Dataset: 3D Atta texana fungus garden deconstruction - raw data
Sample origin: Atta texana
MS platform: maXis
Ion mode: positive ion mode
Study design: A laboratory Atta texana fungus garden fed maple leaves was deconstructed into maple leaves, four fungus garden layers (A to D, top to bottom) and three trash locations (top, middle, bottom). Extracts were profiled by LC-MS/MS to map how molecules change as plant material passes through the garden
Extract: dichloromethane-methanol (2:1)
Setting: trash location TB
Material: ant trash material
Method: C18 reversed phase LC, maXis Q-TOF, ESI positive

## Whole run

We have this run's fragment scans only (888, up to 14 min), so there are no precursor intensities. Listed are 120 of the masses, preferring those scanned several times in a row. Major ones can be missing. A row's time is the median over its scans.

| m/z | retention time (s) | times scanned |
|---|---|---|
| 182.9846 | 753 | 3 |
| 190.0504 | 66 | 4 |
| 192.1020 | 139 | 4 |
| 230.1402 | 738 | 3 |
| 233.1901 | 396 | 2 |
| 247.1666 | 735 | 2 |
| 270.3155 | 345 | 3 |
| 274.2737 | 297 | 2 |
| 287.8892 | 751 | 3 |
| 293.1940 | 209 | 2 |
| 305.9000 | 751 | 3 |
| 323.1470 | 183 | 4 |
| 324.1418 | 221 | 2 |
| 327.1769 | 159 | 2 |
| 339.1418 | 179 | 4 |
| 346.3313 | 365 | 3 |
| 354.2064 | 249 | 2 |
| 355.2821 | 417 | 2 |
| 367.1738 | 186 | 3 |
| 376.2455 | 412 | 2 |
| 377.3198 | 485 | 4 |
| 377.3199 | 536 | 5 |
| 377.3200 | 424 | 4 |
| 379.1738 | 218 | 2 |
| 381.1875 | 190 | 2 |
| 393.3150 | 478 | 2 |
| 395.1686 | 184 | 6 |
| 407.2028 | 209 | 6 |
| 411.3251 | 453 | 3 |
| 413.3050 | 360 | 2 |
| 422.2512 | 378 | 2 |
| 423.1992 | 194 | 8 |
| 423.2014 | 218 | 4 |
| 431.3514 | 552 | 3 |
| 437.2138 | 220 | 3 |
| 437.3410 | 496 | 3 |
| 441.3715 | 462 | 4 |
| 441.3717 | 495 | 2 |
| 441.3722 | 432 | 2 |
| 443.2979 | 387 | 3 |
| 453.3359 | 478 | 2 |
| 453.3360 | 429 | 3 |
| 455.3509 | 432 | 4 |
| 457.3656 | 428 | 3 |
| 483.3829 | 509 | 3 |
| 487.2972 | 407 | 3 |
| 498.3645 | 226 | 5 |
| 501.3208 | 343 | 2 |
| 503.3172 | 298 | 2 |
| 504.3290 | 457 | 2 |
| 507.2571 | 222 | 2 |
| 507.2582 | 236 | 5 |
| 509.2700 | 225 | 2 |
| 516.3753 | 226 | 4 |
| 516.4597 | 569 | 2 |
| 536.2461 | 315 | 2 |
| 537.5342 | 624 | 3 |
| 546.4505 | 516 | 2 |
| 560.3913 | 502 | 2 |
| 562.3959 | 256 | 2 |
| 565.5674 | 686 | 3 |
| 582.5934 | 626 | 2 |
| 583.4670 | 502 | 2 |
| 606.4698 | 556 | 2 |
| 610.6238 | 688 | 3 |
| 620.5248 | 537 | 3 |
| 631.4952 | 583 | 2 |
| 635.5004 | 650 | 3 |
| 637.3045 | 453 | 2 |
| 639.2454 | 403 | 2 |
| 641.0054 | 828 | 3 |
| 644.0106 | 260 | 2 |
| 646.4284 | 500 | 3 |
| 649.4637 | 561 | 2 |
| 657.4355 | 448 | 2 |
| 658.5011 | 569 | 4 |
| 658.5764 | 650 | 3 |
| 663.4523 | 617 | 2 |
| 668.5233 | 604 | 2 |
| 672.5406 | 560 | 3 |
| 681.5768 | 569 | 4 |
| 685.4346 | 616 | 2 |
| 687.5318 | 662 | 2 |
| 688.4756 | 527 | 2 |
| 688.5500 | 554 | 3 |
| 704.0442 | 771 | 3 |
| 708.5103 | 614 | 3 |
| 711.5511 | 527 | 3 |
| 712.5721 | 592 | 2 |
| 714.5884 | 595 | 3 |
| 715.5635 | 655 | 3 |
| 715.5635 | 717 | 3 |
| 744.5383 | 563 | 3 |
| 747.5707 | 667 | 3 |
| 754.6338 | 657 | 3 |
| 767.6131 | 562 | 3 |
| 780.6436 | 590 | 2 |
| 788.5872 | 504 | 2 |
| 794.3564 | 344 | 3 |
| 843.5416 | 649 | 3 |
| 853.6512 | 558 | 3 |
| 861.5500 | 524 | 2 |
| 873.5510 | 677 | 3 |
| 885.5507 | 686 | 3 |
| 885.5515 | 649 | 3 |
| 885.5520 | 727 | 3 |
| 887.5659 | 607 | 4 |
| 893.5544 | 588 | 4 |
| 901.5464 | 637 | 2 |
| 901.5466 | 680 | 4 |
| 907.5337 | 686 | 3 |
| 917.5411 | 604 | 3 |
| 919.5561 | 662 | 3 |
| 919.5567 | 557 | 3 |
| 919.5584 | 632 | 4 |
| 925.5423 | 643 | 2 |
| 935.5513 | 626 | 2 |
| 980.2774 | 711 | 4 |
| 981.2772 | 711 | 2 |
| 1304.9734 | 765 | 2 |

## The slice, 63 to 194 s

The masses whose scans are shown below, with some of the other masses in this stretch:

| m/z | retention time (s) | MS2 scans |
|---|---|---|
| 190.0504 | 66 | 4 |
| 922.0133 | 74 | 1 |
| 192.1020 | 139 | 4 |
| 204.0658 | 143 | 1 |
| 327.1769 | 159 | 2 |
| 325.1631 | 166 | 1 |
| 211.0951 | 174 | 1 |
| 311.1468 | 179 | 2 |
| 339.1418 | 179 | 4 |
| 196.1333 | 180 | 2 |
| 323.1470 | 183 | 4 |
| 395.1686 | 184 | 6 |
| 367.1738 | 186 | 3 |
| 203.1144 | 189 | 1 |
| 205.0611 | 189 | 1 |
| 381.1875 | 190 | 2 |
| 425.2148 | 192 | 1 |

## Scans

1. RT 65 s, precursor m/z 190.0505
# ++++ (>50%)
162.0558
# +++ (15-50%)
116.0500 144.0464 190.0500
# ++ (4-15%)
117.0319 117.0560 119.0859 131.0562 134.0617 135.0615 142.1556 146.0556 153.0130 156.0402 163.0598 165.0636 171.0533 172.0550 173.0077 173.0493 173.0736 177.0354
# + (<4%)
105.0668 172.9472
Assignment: Likely formula C10H7NO3 ([M+H]+, ion C10H8NO3+). A better scan would help confirm this.
Candidates for C10H7NO3 [M+H]+, with the chance of each:
  Kynurenic acid, O=C(O)c1cc(=O)c2ccccc2[nH]1: 0.11
  8-hydroxy-2-quinolinecarboxylic acid, O=C(O)c1ccc2cccc(O)c2n1: 0.04
  something else: 0.85
Peak formulas, by exact mass:
  116.0500: C8H6N+ loss of C2H2O3
  162.0558: C9H8NO2+ loss of CO
  190.0500: precursor

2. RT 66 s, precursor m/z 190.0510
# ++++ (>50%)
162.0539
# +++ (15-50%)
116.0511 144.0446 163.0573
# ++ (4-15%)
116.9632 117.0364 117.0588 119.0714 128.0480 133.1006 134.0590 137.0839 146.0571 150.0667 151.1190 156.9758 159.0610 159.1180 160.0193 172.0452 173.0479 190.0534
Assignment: Losses from the precursor: CH2O2 to 144.0446, C2H2O3 to 116.0511. Formula: undetermined. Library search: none.

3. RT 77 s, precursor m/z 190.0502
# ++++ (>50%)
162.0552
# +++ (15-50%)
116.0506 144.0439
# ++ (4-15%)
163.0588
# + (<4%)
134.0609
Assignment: Losses from the precursor: CO to 162.0552, CH2O2 to 144.0439, C2H2O3 to 116.0506. Candidate ion formulas, none certain: C10H8NO3+, score 0.79. If right, neutral C10H7NO3, [M+H]+. If C10H8NO3+: assigned product ions: 162.0552 C9H8NO2+, 144.0439 C9H6NO+. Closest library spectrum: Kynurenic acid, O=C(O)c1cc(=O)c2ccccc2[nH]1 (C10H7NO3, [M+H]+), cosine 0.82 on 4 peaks; too weak to name it.

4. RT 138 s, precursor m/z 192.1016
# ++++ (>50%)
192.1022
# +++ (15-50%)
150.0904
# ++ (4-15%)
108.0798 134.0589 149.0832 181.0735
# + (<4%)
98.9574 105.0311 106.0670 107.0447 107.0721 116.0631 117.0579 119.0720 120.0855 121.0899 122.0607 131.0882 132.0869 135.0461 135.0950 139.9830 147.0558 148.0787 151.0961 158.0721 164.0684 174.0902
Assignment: Ion formula C11H14NO2+; adduct and structure open. A better scan would help confirm this.
Peak formulas, by exact mass:
  107.0721: C7H9N+•
  108.0798: C7H10N+ loss of C4H4O2
  122.0607: C7H8NO+ loss of C4H6O
  149.0832: C9H11NO+•
  150.0904: C9H12NO+ loss of C2H2O
  174.0902: C11H12NO+ loss of H2O
  192.1022: precursor

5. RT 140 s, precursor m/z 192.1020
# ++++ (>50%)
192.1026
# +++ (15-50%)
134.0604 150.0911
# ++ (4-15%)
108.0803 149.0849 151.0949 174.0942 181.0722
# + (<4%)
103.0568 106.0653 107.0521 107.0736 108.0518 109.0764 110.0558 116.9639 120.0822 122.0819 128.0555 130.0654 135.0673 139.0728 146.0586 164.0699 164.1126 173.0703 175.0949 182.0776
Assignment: Ion formula C11H14NO2+; adduct and structure open. A better scan would help confirm this.
Peak formulas, by exact mass:
  106.0653: C7H8N+ loss of C4H6O2
  108.0803: C7H10N+ loss of C4H4O2
  130.0654: C9H8N+ loss of C2H6O2
  134.0604: C8H8NO+ loss of C3H6O
  150.0911: C9H12NO+ loss of C2H2O
  164.0699: C9H10NO2+ loss of C2H4
  192.1026: precursor

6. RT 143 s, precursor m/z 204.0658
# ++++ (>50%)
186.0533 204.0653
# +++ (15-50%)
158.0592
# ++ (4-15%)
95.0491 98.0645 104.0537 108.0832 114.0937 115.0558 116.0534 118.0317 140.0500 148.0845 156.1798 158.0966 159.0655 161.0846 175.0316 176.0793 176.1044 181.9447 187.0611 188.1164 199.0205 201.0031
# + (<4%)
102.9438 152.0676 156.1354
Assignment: Tentative composition C11H10NO3+.

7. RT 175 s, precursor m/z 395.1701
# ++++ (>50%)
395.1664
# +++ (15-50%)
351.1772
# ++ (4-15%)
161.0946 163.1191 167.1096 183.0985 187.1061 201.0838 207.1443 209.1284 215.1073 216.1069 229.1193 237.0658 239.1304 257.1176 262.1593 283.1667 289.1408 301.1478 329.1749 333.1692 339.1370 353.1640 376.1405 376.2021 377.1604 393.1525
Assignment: Losses from the precursor: H2O to 377.1604, C6H12O6 to 215.1073. Formula: undetermined. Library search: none.

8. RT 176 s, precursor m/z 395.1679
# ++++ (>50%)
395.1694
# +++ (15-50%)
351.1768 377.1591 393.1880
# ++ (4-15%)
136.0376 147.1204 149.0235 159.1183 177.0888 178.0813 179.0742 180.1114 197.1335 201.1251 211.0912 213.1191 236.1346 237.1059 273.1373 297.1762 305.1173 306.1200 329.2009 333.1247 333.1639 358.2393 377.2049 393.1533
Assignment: Tentative composition C20H27O8+. A better scan would help confirm this.

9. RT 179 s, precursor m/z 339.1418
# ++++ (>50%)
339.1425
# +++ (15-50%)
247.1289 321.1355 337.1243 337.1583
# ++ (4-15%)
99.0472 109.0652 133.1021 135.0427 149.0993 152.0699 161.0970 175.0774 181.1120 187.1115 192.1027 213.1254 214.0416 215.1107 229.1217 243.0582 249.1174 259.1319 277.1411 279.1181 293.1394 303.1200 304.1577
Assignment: Tentative composition C15H24NaO7+. A better scan would help confirm this.

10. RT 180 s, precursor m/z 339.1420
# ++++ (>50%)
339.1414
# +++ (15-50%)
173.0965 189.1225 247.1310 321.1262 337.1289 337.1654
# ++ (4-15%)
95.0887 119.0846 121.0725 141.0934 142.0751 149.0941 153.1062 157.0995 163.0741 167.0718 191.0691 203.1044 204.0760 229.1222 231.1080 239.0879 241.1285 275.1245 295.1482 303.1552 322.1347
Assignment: Tentative composition C15H24NaO7+. A better scan would help confirm this.

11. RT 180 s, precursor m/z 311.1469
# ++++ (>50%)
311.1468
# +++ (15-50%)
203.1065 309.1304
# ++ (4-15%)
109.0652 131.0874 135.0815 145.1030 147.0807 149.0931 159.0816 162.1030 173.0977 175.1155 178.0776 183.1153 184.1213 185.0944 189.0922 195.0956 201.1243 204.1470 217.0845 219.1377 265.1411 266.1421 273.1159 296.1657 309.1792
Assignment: Tentative composition C14H24NaO6+. A better scan would help confirm this.

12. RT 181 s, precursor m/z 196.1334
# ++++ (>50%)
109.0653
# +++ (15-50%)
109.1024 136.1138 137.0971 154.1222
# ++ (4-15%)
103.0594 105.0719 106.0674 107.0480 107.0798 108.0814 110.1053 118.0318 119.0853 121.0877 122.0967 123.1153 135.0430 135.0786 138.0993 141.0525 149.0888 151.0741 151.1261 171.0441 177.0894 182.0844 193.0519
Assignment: Tentative composition C11H18NO2+. This spectrum alone may not be enough to confirm it.
Peak formulas, by exact mass:
  108.0814: C7H10N+ loss of C4H8O2
  109.0653: C7H9O+ loss of C4H9NO
  119.0853: C9H11+ loss of C2H7NO2
  122.0967: C8H12N+ loss of C3H6O2
  154.1222: C9H16NO+ loss of C2H2O

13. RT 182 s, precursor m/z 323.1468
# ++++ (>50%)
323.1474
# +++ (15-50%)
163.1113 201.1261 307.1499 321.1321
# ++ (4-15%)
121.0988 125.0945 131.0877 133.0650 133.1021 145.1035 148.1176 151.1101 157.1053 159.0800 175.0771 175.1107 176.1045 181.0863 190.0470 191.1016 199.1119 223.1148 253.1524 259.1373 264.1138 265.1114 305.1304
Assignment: Tentative composition C15H24NaO6+. A better scan would help confirm this.

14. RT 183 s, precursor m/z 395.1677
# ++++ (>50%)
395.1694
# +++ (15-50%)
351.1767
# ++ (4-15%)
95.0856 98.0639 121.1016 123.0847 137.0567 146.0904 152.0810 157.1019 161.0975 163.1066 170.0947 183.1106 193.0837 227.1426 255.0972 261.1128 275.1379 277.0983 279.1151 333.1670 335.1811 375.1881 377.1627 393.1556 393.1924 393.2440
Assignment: Tentative composition C20H27O8+. A better scan would help confirm this.

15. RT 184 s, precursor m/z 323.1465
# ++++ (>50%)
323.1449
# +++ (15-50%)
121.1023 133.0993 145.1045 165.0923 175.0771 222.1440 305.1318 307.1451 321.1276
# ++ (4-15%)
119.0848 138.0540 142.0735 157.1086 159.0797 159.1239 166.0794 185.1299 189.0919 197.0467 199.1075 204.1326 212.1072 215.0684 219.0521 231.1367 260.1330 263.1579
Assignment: Tentative composition C15H24NaO6+. A better scan would help confirm this.

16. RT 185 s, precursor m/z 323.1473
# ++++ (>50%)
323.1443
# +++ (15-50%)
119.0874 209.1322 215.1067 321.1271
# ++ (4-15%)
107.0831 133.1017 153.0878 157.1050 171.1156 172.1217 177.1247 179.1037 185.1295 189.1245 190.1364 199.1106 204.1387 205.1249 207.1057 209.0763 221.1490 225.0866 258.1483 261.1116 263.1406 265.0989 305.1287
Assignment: Tentative composition C15H24NaO6+. A better scan would help confirm this.

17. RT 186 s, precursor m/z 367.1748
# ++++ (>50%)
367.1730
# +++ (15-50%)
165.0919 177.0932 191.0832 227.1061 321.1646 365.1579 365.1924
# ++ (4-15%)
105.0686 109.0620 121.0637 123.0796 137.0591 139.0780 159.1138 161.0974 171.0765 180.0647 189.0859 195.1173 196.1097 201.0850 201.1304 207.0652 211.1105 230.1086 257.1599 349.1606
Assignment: Likely formula C19H26O7 ([M+H]+, ion C19H27O7+).

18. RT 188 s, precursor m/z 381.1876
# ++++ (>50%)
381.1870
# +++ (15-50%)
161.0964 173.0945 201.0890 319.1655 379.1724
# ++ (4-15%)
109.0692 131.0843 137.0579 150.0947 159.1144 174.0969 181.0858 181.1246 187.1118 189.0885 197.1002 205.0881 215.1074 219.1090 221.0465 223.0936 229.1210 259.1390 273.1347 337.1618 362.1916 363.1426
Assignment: Tentative composition C18H30NaO7+. Another ion of the same compound would help confirm this.

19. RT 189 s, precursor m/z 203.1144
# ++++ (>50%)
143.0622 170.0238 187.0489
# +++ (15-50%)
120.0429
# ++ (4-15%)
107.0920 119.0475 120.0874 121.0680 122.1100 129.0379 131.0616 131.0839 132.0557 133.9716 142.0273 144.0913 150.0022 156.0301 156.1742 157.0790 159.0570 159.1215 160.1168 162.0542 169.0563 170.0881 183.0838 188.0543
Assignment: Formula: undetermined. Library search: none.

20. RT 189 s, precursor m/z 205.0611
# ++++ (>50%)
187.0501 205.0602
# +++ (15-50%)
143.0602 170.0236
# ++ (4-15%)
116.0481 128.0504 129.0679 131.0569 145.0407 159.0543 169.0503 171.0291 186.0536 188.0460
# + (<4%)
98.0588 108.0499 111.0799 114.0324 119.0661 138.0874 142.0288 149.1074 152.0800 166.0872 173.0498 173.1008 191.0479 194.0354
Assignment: [M+H]+ of C10H8N2O3; best candidate, uncertain: 2-amino-4-oxo-1H-quinoline-3-carboxylic acid, Nc1[nH]c2ccccc2c(=O)c1C(=O)O.
Candidates for C10H8N2O3 [M+H]+, with the chance of each:
  2-amino-4-oxo-1H-quinoline-3-carboxylic acid, Nc1[nH]c2ccccc2c(=O)c1C(=O)O: 0.59
  something else: 0.41
Peak formulas, by exact mass:
  128.0504: C9H6N+ loss of CH3NO3
  143.0602: C9H7N2+ loss of CH2O3
  159.0543: C9H7N2O+ loss of CH2O2
  187.0501: C10H7N2O2+ loss of H2O
  205.0602: precursor

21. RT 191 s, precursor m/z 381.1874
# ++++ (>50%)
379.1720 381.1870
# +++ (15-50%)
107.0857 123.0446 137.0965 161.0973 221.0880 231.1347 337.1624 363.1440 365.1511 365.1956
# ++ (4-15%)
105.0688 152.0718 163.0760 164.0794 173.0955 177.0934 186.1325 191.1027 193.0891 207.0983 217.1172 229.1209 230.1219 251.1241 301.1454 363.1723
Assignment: Low-mass fragments fit 137.0965 C9H13O+, 123.0446 C7H7O2+, 107.0857 C8H11+. Formula: undetermined. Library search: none.

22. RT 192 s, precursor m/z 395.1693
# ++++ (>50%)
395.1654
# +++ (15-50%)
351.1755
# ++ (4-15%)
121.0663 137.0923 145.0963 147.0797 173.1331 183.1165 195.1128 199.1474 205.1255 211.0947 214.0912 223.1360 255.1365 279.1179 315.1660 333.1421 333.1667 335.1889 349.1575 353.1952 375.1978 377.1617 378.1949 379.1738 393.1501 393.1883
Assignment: Low-mass fragments fit 173.1331 C13H17+, 145.0963 C6H13N2O2+. Formula: undetermined. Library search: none.

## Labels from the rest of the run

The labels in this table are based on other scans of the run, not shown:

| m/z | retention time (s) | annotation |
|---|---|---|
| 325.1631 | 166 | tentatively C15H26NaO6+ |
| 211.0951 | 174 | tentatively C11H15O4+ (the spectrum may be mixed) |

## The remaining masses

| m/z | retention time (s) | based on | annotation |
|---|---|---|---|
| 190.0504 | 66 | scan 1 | probably C10H7NO3 [M+H]+ |
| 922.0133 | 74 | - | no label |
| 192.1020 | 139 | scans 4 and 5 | probably C11H14NO2+ |
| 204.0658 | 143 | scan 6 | tentatively C11H10NO3+ |
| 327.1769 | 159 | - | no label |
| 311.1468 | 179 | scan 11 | tentatively C14H24NaO6+ |
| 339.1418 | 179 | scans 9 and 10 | tentatively C15H24NaO7+ |
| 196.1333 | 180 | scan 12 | tentatively C11H18NO2+ |
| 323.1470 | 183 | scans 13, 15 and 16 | tentatively C15H24NaO6+ |
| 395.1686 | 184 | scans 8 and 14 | tentatively C20H27O8+ |
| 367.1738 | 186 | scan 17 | probably C19H26O7 [M+H]+ |
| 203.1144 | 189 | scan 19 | no label |
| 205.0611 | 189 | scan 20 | tentatively 2-amino-4-oxo-1H-quinoline-3-carboxylic acid, C10H8N2O3 [M+H]+ |
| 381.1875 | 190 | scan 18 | tentatively C18H30NaO7+ |
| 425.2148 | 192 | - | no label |